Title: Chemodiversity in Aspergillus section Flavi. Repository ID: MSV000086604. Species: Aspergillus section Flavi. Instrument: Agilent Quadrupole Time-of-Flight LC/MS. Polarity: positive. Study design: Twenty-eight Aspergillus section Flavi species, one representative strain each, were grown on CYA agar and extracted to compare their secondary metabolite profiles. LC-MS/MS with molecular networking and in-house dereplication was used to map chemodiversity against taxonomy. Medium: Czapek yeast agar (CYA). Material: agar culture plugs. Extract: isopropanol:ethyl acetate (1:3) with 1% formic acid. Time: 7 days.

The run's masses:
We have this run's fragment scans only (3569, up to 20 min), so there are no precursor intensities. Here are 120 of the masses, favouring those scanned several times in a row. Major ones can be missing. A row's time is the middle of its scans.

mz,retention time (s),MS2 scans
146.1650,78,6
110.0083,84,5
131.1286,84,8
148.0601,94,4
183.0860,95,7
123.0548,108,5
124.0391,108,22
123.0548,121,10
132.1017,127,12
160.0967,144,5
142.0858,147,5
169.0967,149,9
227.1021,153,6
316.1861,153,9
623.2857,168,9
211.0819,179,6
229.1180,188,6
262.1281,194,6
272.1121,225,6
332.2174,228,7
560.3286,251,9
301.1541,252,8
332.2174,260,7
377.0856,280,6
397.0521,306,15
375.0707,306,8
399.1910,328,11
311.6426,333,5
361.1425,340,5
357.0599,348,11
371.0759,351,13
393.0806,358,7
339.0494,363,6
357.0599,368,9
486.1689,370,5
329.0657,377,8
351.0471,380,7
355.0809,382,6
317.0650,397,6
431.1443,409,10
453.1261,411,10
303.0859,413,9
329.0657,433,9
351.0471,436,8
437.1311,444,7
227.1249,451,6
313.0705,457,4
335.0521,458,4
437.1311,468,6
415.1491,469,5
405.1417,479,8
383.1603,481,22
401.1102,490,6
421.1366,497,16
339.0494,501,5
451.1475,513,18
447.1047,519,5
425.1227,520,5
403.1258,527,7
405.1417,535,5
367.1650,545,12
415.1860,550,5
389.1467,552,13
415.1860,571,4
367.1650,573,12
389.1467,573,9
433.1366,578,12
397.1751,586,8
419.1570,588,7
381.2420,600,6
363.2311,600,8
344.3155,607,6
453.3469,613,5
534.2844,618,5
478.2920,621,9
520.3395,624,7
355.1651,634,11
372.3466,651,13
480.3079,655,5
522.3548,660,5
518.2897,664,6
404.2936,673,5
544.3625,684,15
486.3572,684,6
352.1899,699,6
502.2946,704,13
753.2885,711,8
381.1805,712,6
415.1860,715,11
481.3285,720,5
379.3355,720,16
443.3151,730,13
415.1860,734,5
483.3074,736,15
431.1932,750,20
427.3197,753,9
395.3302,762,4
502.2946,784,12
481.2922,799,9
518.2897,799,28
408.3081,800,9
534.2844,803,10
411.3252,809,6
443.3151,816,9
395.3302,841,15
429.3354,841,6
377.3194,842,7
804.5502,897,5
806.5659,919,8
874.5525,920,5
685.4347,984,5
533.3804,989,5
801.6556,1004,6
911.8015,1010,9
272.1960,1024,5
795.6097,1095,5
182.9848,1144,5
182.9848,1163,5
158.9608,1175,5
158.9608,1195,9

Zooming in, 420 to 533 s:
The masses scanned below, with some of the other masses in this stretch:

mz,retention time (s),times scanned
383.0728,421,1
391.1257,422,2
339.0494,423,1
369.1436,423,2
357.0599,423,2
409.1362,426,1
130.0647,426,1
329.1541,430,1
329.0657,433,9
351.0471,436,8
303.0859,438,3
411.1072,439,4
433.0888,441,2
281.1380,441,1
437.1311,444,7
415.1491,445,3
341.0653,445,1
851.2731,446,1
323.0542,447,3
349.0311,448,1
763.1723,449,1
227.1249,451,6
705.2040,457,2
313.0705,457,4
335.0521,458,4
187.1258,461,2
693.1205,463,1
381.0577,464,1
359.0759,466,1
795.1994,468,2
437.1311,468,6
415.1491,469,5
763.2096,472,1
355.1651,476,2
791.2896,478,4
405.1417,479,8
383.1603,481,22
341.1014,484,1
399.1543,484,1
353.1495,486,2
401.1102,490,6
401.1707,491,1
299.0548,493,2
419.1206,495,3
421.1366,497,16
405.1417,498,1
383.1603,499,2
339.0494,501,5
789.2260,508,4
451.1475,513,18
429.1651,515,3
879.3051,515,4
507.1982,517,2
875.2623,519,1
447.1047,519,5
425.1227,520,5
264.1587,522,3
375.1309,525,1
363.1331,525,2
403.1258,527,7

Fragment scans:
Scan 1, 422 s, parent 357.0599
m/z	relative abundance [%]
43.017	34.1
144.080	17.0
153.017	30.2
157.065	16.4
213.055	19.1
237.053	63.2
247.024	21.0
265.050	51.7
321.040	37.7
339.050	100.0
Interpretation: C18H13O8+; most likely C18H12O8 as [M+H]+. No structure assigned.
Peaks:
  m/z 339.050 C18H11O7+
  m/z 247.024 C12H7O6+
  m/z 237.053 C15H9O3+
  m/z 213.055 C13H9O3+
  m/z 157.065 C11H9O+
  m/z 153.017 C7H5O4+
  m/z 43.017 C2H3O+

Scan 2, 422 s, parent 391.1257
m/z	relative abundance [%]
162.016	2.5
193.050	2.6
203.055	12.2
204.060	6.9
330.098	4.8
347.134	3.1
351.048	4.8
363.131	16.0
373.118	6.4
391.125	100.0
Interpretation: C20H20N2NaO5+; most likely C20H20N2O5 as [M+Na]+. No structure assigned. Another ion of the same compound would help confirm this.
Peaks:
  m/z 391.125 C20H20N2NaO5+ (precursor)
  m/z 363.131 C19H20N2NaO4+
  m/z 347.134 C19H20N2NaO3+
  m/z 203.055 C9H10NNaO3+•
  m/z 193.050 C10H9O4+
  m/z 162.016 C6H5NNaO3+

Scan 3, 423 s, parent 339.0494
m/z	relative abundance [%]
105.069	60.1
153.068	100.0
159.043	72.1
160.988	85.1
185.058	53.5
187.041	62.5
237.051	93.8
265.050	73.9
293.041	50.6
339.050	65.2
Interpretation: Best ion formula, uncertain: C18H11O7+.

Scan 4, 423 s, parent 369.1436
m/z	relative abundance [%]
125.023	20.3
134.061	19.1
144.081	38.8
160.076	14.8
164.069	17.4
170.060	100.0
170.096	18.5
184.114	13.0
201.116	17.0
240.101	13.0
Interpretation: Comes out with scan 2, and the two masses fit one molecule, C20H20N2O5, as [M+Na]+ there and [M+H]+ here. That would make the ion C20H21N2O5+.
Peaks:
  m/z 240.101 C15H14NO2+
  m/z 170.096 C12H12N+
  m/z 170.060 C11H8NO+
  m/z 144.081 C10H10N+
  m/z 134.061 C8H8NO+
  m/z 125.023 C6H5O3+

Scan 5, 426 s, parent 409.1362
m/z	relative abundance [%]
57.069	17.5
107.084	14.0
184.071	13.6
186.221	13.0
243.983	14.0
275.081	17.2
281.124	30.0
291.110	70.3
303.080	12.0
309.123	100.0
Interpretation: Best ion formula, uncertain: C20H22N2NaO6+.
Peaks:
  m/z 309.123 C18H17N2O3+
  m/z 291.110 C16H16N2NaO2+
  m/z 275.081 C17H11N2O2+
  m/z 57.069 C4H9+

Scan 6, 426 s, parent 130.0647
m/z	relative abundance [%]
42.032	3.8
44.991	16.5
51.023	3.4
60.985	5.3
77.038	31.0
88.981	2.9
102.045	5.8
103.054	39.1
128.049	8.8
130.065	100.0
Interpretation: Composition C9H8N+; not identified further. Likely class: Isoquinolines and derivatives. A better scan would help confirm this.
Peaks:
  m/z 130.065 C9H8N+ (precursor)
  m/z 103.054 C8H7+
  m/z 77.038 C6H5+
  m/z 51.023 C4H3+

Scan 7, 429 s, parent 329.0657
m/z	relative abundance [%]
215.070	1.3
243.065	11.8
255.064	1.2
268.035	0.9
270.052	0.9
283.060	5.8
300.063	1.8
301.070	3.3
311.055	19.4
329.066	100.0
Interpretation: C17H13O7+; most likely C17H12O7 as [M+H]+. No structure assigned.
Peaks:
  m/z 329.066 C17H13O7+ (precursor)
  m/z 311.055 C17H11O6+
  m/z 301.070 C16H13O6+
  m/z 283.060 C16H11O5+
  m/z 255.064 C15H11O4+
  m/z 243.065 C14H11O4+
  m/z 215.070 C13H11O3+
Possible structures for C17H12O7 [M+H]+ (probability):
  aflatoxin G1, COc1cc2c(c3oc(=O)c4c(c13)CCOC4=O)C1C=COC1O2: 22%
  Aflatoxin M1, COc1cc2c(c3oc(=O)c4c(c13)CCC4=O)C1(O)C=COC1O2: 21%
  Aflatoxin Q1, COc1cc2c(c3oc(=O)c4c(c13)C(O)CC4=O)C1C=COC1O2: 16%
  Aflatoxin B1 exo-8,9-epoxide, COc1cc2c(c3oc(=O)c4c(c13)CCC4=O)C1C(O2)OC2OC21: 5%
  none of these: 36%

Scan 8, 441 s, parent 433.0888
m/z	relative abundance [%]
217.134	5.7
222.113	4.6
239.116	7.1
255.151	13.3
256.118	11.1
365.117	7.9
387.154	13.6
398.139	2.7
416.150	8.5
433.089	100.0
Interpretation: Composition C22H18NaO8+; not identified further. Another ion of the same compound would help confirm this.

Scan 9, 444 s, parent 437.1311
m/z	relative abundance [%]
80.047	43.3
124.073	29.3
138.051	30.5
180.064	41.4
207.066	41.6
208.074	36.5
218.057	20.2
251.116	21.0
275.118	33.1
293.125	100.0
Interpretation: Best ion formula, uncertain: C21H22N2NaO7+. A better scan would help confirm this.
Peaks:
  m/z 293.125 C16H18N2NaO2+
  m/z 275.118 C18H15N2O+
  m/z 251.116 C16H15N2O+
  m/z 218.057 C13H9NNaO+
  m/z 208.074 C12H11NNaO+
  m/z 207.066 C11H11O4+
  m/z 180.064 C7H11NNaO3+
  m/z 138.051 C5H9NNaO2+
  m/z 124.073 C5H11NNaO+
  m/z 80.047 C3H7NNa+
Possible structures for C21H22N2O7 [M+Na]+ (probability):
  Speradine C, CN1C(=O)C23OC(=O)C45OC(C)(O)C(O)C(=O)N4C(C)(C)C(Cc4cccc1c42)C35: 21%
  Penicamedine A, CC(=O)C1(O)C(=O)N2C(C)(C)C3Cc4cccc5c4C4(OC1(O)C2(O)C34)C(=O)N5C: 7%
  none of these: 72%

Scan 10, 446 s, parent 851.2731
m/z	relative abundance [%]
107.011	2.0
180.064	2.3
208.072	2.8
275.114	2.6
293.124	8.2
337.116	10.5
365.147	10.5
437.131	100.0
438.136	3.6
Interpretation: Best ion formula, uncertain: C42H44N4NaO14+. Another ion of the same compound would help confirm this.

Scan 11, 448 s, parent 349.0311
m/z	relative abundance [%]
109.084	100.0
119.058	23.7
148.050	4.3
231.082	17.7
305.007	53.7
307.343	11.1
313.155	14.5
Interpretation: Composition C17H10NaO7+; not identified further. Another ion of the same compound would help confirm this. Some main peaks are unassigned, so the spectrum may be mixed.

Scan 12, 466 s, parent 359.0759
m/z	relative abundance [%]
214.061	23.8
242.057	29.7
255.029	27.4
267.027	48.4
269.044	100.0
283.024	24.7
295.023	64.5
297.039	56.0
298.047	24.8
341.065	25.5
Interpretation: C18H15O8+; most likely C18H14O8 as [M+H]+. No structure assigned.
Peaks:
  m/z 341.065 C18H13O7+
  m/z 298.047 C16H10O6+•
  m/z 297.039 C16H9O6+
  m/z 269.044 C15H9O5+
  m/z 242.057 C14H10O4+•
  m/z 214.061 C13H10O3+•

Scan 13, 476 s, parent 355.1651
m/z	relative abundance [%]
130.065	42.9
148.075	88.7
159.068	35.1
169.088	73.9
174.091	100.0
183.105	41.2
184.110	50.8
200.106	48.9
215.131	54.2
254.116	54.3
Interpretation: Tentatively Asperorydine H, CNc1cccc2c1C(=O)C1C3C(O)=C(C(C)=O)C(=O)N3C(C)(C)C1C2 or a related isomer (C20H22N2O4, [M+H]+).
Peaks:
  m/z 254.116 C16H16NO2+
  m/z 200.106 C13H14NO+
  m/z 174.091 C11H12NO+
  m/z 169.088 C12H11N+•
  m/z 159.068 C10H9NO+•
  m/z 148.075 C9H10NO+
  m/z 130.065 C9H8N+
Possible structures for C20H22N2O4 [M+H]+ (probability):
  Asperorydine H, CNc1cccc2c1C(=O)C1C3C(O)=C(C(C)=O)C(=O)N3C(C)(C)C1C2: 32%
  none of these: 68%

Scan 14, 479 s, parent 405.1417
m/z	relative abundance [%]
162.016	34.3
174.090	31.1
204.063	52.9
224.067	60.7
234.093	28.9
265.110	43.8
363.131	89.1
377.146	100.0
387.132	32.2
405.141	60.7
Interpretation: Composition C21H22N2NaO5+; not identified further. Another ion of the same compound would help confirm this.
Peaks:
  m/z 405.141 C21H22N2NaO5+ (precursor)
  m/z 387.132 C21H20N2NaO4+
  m/z 377.146 C20H22N2NaO4+
  m/z 363.131 C19H20N2NaO4+
  m/z 224.067 C12H11NNaO2+
  m/z 204.063 C9H11NNaO3+
  m/z 174.090 C11H12NO+
  m/z 162.016 C6H5NNaO3+

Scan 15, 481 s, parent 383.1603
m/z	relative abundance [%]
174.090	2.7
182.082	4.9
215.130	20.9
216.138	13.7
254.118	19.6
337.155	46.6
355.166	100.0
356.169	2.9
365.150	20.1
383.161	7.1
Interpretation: C21H23N2O5+; most likely C21H22N2O5 as [M+H]+. No structure assigned.
Peaks:
  m/z 383.161 C21H23N2O5+ (precursor)
  m/z 365.150 C21H21N2O4+
  m/z 337.155 C20H21N2O3+
  m/z 254.118 C16H16NO2+
  m/z 216.138 C14H18NO+
  m/z 215.130 C14H17NO+•

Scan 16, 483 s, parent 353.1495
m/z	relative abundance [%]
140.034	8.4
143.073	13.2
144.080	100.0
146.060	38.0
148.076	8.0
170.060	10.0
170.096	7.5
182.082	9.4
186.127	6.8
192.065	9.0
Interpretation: C20H21N2O4+; most likely C20H20N2O4 as [M+H]+. No structure assigned.
Peaks:
  m/z 192.065 C10H10NO3+
  m/z 186.127 C13H16N+
  m/z 170.096 C12H12N+
  m/z 170.060 C11H8NO+
  m/z 148.076 C9H10NO+
  m/z 146.060 C9H8NO+
  m/z 144.080 C10H10N+
  m/z 143.073 C10H9N+•
  m/z 140.034 C6H6NO3+

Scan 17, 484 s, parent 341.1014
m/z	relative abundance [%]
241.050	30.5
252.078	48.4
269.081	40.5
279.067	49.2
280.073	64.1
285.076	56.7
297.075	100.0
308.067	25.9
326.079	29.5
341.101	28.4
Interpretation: C19H17O6+; most likely C19H16O6 as [M+H]+. No structure assigned.
Peaks:
  m/z 341.101 C19H17O6+ (precursor)
  m/z 326.079 C18H14O6+•
  m/z 308.067 C18H12O5+•
  m/z 297.075 C17H13O5+
  m/z 285.076 C16H13O5+
  m/z 280.073 C17H12O4+•
  m/z 269.081 C16H13O4+
  m/z 252.078 C16H12O3+•
  m/z 241.050 C14H9O4+
Possible structures for C19H16O6 [M+H]+ (probability):
  8-O-Methyldihydrosterigmatocystin, COc1cccc2oc3c4c(cc(OC)c3c(=O)c12)OC1OCCC41: 33%
  none of these: 67%

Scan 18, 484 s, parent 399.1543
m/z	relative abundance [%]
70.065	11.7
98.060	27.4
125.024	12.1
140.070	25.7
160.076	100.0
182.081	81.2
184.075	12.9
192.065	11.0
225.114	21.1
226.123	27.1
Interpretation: C21H23N2O6+; most likely C21H22N2O6 as [M+H]+. No structure assigned. Another ion of the same compound would help confirm this.
Peaks:
  m/z 226.123 C15H16NO+
  m/z 225.114 C15H15NO+•
  m/z 192.065 C10H10NO3+
  m/z 184.075 C12H10NO+
  m/z 182.081 C9H12NO3+
  m/z 160.076 C10H10NO+
  m/z 140.070 C7H10NO2+
  m/z 98.060 C5H8NO+
  m/z 70.065 C4H8N+

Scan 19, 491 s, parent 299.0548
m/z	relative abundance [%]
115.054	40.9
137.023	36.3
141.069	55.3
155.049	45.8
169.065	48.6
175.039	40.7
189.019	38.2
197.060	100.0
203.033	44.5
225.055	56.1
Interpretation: C16H11O6+; most likely C16H10O6 as [M+H]+. No structure assigned.
Peaks:
  m/z 225.055 C14H9O3+
  m/z 203.033 C11H7O4+
  m/z 197.060 C13H9O2+
  m/z 175.039 C10H7O3+
  m/z 169.065 C12H9O+
  m/z 155.049 C11H7O+
  m/z 137.023 C7H5O3+
  m/z 115.054 C9H7+

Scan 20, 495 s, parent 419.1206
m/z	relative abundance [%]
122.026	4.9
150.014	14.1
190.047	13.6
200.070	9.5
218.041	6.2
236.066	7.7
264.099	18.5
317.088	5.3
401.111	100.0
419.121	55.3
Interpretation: C21H20N2NaO6+; most likely C21H20N2O6 as [M+Na]+. No structure assigned. Another ion of the same compound would help confirm this.
Peaks:
  m/z 419.121 C21H20N2NaO6+ (precursor)
  m/z 401.111 C21H18N2NaO5+
  m/z 317.088 C17H14N2NaO3+
  m/z 264.099 C15H15NNaO2+
  m/z 200.070 C12H10NO2+
  m/z 190.047 C8H9NNaO3+

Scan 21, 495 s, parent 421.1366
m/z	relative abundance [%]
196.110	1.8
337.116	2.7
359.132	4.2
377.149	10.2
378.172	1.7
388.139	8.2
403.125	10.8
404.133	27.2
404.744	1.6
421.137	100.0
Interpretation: C21H22N2NaO6+; most likely C21H22N2O6 as [M+Na]+. No structure assigned.
Peaks:
  m/z 421.137 C21H22N2NaO6+ (precursor)
  m/z 404.133 C21H21N2NaO5+•
  m/z 403.125 C21H20N2NaO5+
  m/z 196.110 C12H15NNa+
Possible structures for C21H22N2O6 [M+Na]+ (probability):
  COc1ccc2c(c1)N(O)C(=O)C21CC2N=C(C(C)=CC(=O)O)C3CC1OCC23 (in silico): 13%
  COc1cc(OC)c2c(c1)C13CC4C(COC1=N2)C1CC3[N+]4([O-])CC1=CC(=O)O (in silico): 7%
  none of these: 80%

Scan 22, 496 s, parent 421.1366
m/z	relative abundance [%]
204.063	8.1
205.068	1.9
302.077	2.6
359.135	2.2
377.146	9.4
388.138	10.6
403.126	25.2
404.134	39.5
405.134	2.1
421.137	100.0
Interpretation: C21H22N2NaO6+; most likely C21H22N2O6 as [M+Na]+. No structure assigned.
Peaks:
  m/z 421.137 C21H22N2NaO6+ (precursor)
  m/z 404.134 C21H21N2NaO5+•
  m/z 403.126 C21H20N2NaO5+
  m/z 377.146 C20H22N2NaO4+
  m/z 359.135 C20H20N2NaO3+
  m/z 302.077 C17H13NNaO3+
  m/z 204.063 C9H11NNaO3+
Possible structures for C21H22N2O6 [M+Na]+ (probability):
  COc1ccc2c(c1)N(O)C(=O)C21CC2N=C(C(C)=CC(=O)O)C3CC1OCC23 (in silico): 13%
  COc1cc(OC)c2c(c1)C13CC4C(COC1=N2)C1CC3[N+]4([O-])CC1=CC(=O)O (in silico): 7%
  none of these: 80%

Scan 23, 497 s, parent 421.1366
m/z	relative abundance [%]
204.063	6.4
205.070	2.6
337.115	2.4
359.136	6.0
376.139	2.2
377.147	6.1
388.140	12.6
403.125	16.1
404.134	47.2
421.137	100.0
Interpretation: C21H22N2NaO6+; most likely C21H22N2O6 as [M+Na]+. No structure assigned.
Peaks:
  m/z 421.137 C21H22N2NaO6+ (precursor)
  m/z 404.134 C21H21N2NaO5+•
  m/z 403.125 C21H20N2NaO5+
  m/z 377.147 C20H22N2NaO4+
  m/z 359.136 C20H20N2NaO3+
  m/z 337.115 C17H18N2NaO4+
  m/z 205.070 C8H13O6+
  m/z 204.063 C9H11NNaO3+
Possible structures for C21H22N2O6 [M+Na]+ (probability):
  COc1ccc2c(c1)N(O)C(=O)C21CC2N=C(C(C)=CC(=O)O)C3CC1OCC23 (in silico): 13%
  COc1cc(OC)c2c(c1)C13CC4C(COC1=N2)C1CC3[N+]4([O-])CC1=CC(=O)O (in silico): 7%
  none of these: 80%

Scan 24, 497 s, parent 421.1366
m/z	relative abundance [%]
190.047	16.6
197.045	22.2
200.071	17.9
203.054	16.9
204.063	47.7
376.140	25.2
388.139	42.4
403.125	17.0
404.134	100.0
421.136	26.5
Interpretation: C21H22N2NaO6+; most likely C21H22N2O6 as [M+Na]+. No structure assigned. A better scan would help confirm this.
Peaks:
  m/z 421.136 C21H22N2NaO6+ (precursor)
  m/z 404.134 C21H21N2NaO5+•
  m/z 403.125 C21H20N2NaO5+
  m/z 376.140 C20H21N2NaO4+•
  m/z 204.063 C9H11NNaO3+
  m/z 203.054 C8H11O6+
  m/z 200.071 C12H10NO2+
  m/z 190.047 C8H9NNaO3+
Possible structures for C21H22N2O6 [M+Na]+ (probability):
  COc1ccc2c(c1)N(O)C(=O)C21CC2N=C(C(C)=CC(=O)O)C3CC1OCC23 (in silico): 11%
  COc1cc(OC)c2c(c1)C13CC4C(COC1=N2)C1CC3[N+]4([O-])CC1=CC(=O)O (in silico): 7%
  none of these: 82%

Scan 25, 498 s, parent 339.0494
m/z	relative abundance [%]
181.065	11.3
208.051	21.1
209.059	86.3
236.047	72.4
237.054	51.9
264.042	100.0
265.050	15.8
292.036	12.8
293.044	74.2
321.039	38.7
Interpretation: C18H11O7+; most likely C18H10O7 as [M+H]+. No structure assigned.
Peaks:
  m/z 293.044 C17H9O5+
  m/z 265.050 C16H9O4+
  m/z 237.054 C15H9O3+
  m/z 236.047 C15H8O3+•
  m/z 209.059 C14H9O2+
  m/z 208.051 C14H8O2+•

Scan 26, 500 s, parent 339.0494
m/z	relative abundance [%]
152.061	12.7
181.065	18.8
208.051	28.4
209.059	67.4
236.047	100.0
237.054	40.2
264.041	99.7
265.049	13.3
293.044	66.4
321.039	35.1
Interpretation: C18H11O7+; most likely C18H10O7 as [M+H]+. No structure assigned.
Peaks:
  m/z 293.044 C17H9O5+
  m/z 265.049 C16H9O4+
  m/z 237.054 C15H9O3+
  m/z 236.047 C15H8O3+•
  m/z 209.059 C14H9O2+
  m/z 208.051 C14H8O2+•
  m/z 152.061 C12H8+•

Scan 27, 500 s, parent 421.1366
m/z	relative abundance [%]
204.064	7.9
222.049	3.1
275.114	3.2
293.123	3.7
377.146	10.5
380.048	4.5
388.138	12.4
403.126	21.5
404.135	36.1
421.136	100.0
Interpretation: C21H22N2NaO6+; most likely C21H22N2O6 as [M+Na]+. No structure assigned.
Peaks:
  m/z 421.136 C21H22N2NaO6+ (precursor)
  m/z 404.135 C21H21N2NaO5+•
  m/z 403.126 C21H20N2NaO5+
  m/z 377.146 C20H22N2NaO4+
  m/z 275.114 C16H16N2NaO+
Possible structures for C21H22N2O6 [M+Na]+ (probability):
  COc1ccc2c(c1)N(O)C(=O)C21CC2N=C(C(C)=CC(=O)O)C3CC1OCC23 (in silico): 13%
  COc1cc(OC)c2c(c1)C13CC4C(COC1=N2)C1CC3[N+]4([O-])CC1=CC(=O)O (in silico): 7%
  none of these: 80%

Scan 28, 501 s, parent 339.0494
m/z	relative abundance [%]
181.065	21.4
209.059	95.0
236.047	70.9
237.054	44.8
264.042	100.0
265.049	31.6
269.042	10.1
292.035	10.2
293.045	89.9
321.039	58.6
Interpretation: C18H11O7+; most likely C18H10O7 as [M+H]+. No structure assigned.
Peaks:
  m/z 293.045 C17H9O5+
  m/z 265.049 C16H9O4+
  m/z 237.054 C15H9O3+
  m/z 236.047 C15H8O3+•
  m/z 209.059 C14H9O2+

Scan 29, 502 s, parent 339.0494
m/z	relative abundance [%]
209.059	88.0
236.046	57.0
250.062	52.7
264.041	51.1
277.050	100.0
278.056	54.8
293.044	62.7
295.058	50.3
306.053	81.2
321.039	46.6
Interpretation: C18H11O7+; most likely C18H10O7 as [M+H]+. No structure assigned.
Peaks:
  m/z 293.044 C17H9O5+
  m/z 278.056 C17H10O4+•
  m/z 250.062 C16H10O3+•
  m/z 236.046 C15H8O3+•
  m/z 209.059 C14H9O2+

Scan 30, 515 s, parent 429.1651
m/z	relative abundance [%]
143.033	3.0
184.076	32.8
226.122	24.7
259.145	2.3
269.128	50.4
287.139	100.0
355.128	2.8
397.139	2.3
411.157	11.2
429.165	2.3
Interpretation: Formula only (level 4): C22H24N2O7, [M+H]+.
Peaks:
  m/z 429.165 C22H25N2O7+ (precursor)
  m/z 287.139 C16H19N2O3+
  m/z 269.128 C16H17N2O2+
  m/z 226.122 C15H16NO+
  m/z 184.076 C12H10NO+

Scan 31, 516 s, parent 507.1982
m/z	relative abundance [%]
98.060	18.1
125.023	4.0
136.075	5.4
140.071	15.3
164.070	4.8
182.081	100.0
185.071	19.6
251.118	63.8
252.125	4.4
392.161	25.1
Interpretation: By mass alone: 140.071 C7H10NO2+, 136.075 C8H10NO+, 98.060 C5H8NO+. No confident formula. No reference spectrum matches.

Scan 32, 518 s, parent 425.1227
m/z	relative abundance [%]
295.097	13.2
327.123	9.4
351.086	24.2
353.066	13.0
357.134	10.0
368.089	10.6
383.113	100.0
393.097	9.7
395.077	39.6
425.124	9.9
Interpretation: C23H21O8+; most likely C23H20O8 as [M+H]+. No structure assigned.
Peaks:
  m/z 425.124 C23H21O8+ (precursor)
  m/z 395.077 C21H15O8+
  m/z 393.097 C22H17O7+
  m/z 383.113 C21H19O7+
  m/z 368.089 C20H16O7+•
  m/z 353.066 C19H13O7+
  m/z 351.086 C20H15O6+
  m/z 327.123 C19H19O5+
  m/z 295.097 C18H15O4+

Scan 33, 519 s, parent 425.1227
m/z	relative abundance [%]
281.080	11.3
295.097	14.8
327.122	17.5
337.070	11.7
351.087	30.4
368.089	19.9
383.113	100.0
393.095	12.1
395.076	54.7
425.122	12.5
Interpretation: Composition C23H21O8+; not identified further.
Peaks:
  m/z 425.122 C23H21O8+ (precursor)
  m/z 395.076 C21H15O8+
  m/z 393.095 C22H17O7+
  m/z 383.113 C21H19O7+
  m/z 368.089 C20H16O7+•
  m/z 351.087 C20H15O6+
  m/z 337.070 C19H13O6+
  m/z 327.122 C19H19O5+
  m/z 281.080 C17H13O4+

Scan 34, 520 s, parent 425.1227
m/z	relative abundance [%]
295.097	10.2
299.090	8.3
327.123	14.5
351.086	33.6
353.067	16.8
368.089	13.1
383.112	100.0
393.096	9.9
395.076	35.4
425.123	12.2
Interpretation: Composition C23H21O8+; not identified further.
Peaks:
  m/z 425.123 C23H21O8+ (precursor)
  m/z 395.076 C21H15O8+
  m/z 393.096 C22H17O7+
  m/z 383.112 C21H19O7+
  m/z 368.089 C20H16O7+•
  m/z 351.086 C20H15O6+
  m/z 327.123 C19H19O5+
  m/z 299.090 C17H15O5+
  m/z 295.097 C18H15O4+

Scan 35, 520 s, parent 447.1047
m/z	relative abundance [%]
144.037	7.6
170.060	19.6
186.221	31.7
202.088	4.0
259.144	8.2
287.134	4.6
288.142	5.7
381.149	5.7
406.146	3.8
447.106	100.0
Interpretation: Comes out with scan 32, and together they fit one molecule, C23H20O8, as [M+H]+ there and [M+Na]+ here. So this ion is probably C23H20NaO8+.

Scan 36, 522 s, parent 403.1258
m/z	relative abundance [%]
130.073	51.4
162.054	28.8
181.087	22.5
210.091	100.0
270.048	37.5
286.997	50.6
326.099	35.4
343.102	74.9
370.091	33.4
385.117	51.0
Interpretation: Best formula C16H15FN8O4 as [M+H]+; not identified further.
Peaks:
  m/z 385.117 C16H14FN8O3+
  m/z 370.091 C15H11FN8O3+•
  m/z 343.102 C14H13N7O4+•
  m/z 270.048 C11H6N6O3+•

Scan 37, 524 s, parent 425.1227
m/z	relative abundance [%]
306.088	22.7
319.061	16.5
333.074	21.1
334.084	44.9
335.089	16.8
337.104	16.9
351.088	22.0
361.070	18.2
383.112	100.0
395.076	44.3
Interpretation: Composition C23H21O8+; not identified further.
Peaks:
  m/z 395.076 C21H15O8+
  m/z 383.112 C21H19O7+
  m/z 361.070 C21H13O6+
  m/z 334.084 C20H14O5+•
  m/z 333.074 C20H13O5+
  m/z 306.088 C19H14O4+•
Possible structures for C23H20O8 [M+H]+ (probability):
  COCOc1c2c(c(-c3ccc4c(c3)OCO4)c3cc(OC)c(OC)cc13)C(=O)OC2: 20%
  demethylkotanin, COc1cc(C)c2c(OC)cc(=O)oc2c1-c1c(O)cc(C)c2c(OC)cc(=O)oc12: 8%
  Isokotanin B, COc1cc2oc(=O)cc(OC)c2c(C)c1-c1c(O)cc2oc(=O)cc(OC)c2c1C: 5%
  none of these: 67%

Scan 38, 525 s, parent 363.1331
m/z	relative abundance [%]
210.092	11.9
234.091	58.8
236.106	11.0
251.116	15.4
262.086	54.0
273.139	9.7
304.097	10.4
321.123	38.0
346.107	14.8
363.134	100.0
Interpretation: C21H19N2O4+; most likely C21H18N2O4 as [M+H]+. No structure assigned.
Peaks:
  m/z 363.134 C21H19N2O4+ (precursor)
  m/z 346.107 C21H16NO4+
  m/z 321.123 C19H17N2O3+
  m/z 304.097 C19H14NO3+
  m/z 273.139 C19H17N2+
  m/z 262.086 C17H12NO2+
  m/z 251.116 C16H15N2O+
  m/z 236.106 C16H14NO+
  m/z 234.091 C16H12NO+
  m/z 210.092 C14H12NO+

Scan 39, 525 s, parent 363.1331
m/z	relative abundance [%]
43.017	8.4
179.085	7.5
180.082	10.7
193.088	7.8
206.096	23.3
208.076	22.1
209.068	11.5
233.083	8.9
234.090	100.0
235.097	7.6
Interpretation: Best ion formula, uncertain: C21H19N2O4+.
Peaks:
  m/z 234.090 C16H12NO+
  m/z 209.068 C10H11NO4+•
  m/z 208.076 C14H10NO+
  m/z 206.096 C15H12N+
  m/z 179.085 C14H11+

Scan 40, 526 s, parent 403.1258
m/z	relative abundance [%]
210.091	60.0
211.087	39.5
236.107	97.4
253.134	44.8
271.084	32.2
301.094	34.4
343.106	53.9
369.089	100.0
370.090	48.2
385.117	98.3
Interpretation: Best ion formula, uncertain: C21H18F3N2O3+.
Peaks:
  m/z 301.094 C17H12F3N2+
Possible structures for C21H17F3N2O3 [M+H]+ (probability):
  COc1cccc(-c2ncc(Nc3ccc(C(F)(F)F)cc3C(=O)O)cc2C)c1: 21%
  COc1cccc(-c2ncc(Nc3ccc(C)cc3C(=O)O)cc2C(F)(F)F)c1: 5%
  none of these: 74%

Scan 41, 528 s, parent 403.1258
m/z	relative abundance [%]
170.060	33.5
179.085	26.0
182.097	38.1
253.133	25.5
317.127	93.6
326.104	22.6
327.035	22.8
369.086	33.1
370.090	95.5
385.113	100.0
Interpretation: Best ion formula, uncertain: C21H18F3N2O3+.
Peaks:
  m/z 385.113 C21H16F3N2O2+
  m/z 370.090 C20H13F3N2O2+•
  m/z 326.104 C18H15FN2O3+•
  m/z 179.085 C14H11+
Possible structures for C21H17F3N2O3 [M+H]+ (probability):
  COc1cccc(-c2ncc(Nc3ccc(C(F)(F)F)cc3C(=O)O)cc2C)c1: 14%
  COc1cccc(-c2ncc(Nc3ccc(C)cc3C(=O)O)cc2C(F)(F)F)c1: 3%
  none of these: 83%

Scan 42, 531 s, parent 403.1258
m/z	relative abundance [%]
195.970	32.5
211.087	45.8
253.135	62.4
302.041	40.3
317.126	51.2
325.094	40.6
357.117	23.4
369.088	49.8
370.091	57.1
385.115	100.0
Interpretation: Best ion formula, uncertain: C21H18F3N2O3+.
Peaks:
  m/z 385.115 C21H16F3N2O2+
  m/z 370.091 C20H13F3N2O2+•
  m/z 357.117 C20H17F2NO3+•
  m/z 325.094 C19H12F3N2+
  m/z 317.126 C18H16F3N2+
  m/z 302.041 C16H7F3NO2+
Possible structures for C21H17F3N2O3 [M+H]+ (probability):
  COc1cccc(-c2ncc(Nc3ccc(C(F)(F)F)cc3C(=O)O)cc2C)c1: 10%
  none of these: 90%

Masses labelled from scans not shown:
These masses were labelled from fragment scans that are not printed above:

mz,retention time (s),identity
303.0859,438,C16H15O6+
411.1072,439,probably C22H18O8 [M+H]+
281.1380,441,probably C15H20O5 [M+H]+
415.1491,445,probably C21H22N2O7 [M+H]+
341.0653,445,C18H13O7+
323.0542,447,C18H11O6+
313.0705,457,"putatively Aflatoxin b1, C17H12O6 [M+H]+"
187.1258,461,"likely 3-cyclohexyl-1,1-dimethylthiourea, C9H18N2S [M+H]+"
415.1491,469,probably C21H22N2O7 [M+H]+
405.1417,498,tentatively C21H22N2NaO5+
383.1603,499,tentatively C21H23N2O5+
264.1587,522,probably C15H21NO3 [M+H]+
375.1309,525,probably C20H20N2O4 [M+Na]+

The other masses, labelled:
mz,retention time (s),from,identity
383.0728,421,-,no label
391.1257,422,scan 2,probably C20H20N2O5 [M+Na]+
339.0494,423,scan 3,tentatively C18H11O7+
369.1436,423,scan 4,tentatively C20H21N2O5+
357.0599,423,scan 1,probably C18H12O8 [M+H]+
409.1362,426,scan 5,tentatively C20H22N2NaO6+
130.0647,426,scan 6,probably C9H8N+
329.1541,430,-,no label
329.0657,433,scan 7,probably C17H12O7 [M+H]+
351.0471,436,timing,probably [M+Na]+ of the molecule that gives 329.0657 (C17H12O7)
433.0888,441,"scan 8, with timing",probably [M+Na]+ of the molecule that gives 411.1072 (C22H18O8)
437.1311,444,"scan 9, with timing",probably [M+Na]+ of the molecule that gives 415.1491 (C21H22N2O7)
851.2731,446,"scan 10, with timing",probably [2M+Na]+ of the molecule that gives 415.1491 (C21H22N2O7)
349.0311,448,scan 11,probably C17H10NaO7+ (the spectrum may be mixed)
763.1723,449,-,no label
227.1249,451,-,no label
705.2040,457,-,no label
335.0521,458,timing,probably [M+Na]+ of the molecule that gives 313.0705 (putatively Aflatoxin b1)
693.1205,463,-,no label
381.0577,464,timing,probably [M+Na]+ of the molecule that gives 359.0759 (C18H14O8)
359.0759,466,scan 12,probably C18H14O8 [M+H]+
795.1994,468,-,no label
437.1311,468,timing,probably [M+Na]+ of the molecule that gives 415.1491 (C21H22N2O7)
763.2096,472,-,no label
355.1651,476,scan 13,"tentatively Asperorydine H or an isomer, C20H22N2O4 [M+H]+"
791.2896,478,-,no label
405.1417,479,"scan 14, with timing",probably [M+Na]+ of the molecule that gives 383.1603 (C21H22N2O5)
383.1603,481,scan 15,probably C21H22N2O5 [M+H]+
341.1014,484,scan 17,probably C19H16O6 [M+H]+
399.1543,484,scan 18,probably C21H22N2O6 [M+H]+
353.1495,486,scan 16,probably C20H20N2O4 [M+H]+
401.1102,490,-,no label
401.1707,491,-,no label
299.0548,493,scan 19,probably C16H10O6 [M+H]+
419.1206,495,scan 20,probably C21H20N2O6 [M+Na]+
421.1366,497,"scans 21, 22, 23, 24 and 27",probably C21H22N2O6 [M+Na]+
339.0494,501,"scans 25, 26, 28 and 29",probably C18H10O7 [M+H]+
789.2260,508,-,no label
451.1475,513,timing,probably [M+Na]+ of the molecule that gives 429.1651 (C22H24N2O7)
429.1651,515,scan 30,probably C22H24N2O7 [M+H]+
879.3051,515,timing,probably [2M+Na]+ of the molecule that gives 429.1651 (C22H24N2O7)
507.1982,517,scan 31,no label
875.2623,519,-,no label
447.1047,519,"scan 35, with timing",probably [M+Na]+ of the molecule that gives 425.1227 (C23H20O8)
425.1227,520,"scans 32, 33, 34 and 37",probably C23H20O8 [M+H]+
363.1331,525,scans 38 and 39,probably C21H18N2O4 [M+H]+
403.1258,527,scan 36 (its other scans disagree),probably C16H15FN8O4 [M+H]+

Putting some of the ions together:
- At 433 s, 2 masses probably come from one molecule, C17H12O7: 329.0657 [M+H]+ and 351.0471 [M+Na]+.
- At 439 s, 2 masses probably come from one molecule, C22H18O8: 411.1072 [M+H]+ and 433.0888 [M+Na]+.
- At 445 s, 3 masses probably come from one molecule, C21H22N2O7: 415.1491 [M+H]+, 437.1311 [M+Na]+ and 851.2731 [2M+Na]+.
- At 457 s, 2 masses probably come from one molecule, putatively Aflatoxin b1 (C17H12O6): 313.0705 [M+H]+ and 335.0521 [M+Na]+.
- At 466 s, 2 masses probably come from one molecule, C18H14O8: 359.0759 [M+H]+ and 381.0577 [M+Na]+.
- At 469 s, 2 masses probably come from one molecule, C21H22N2O7: 415.1491 [M+H]+ and 437.1311 [M+Na]+.
- At 481 s, 2 masses probably come from one molecule, C21H22N2O5: 383.1603 [M+H]+ and 405.1417 [M+Na]+.
- At 515 s, 3 masses probably come from one molecule, C22H24N2O7: 429.1651 [M+H]+, 451.1475 [M+Na]+ and 879.3051 [2M+Na]+.
- At 520 s, 2 masses probably come from one molecule, C23H20O8: 425.1227 [M+H]+ and 447.1047 [M+Na]+.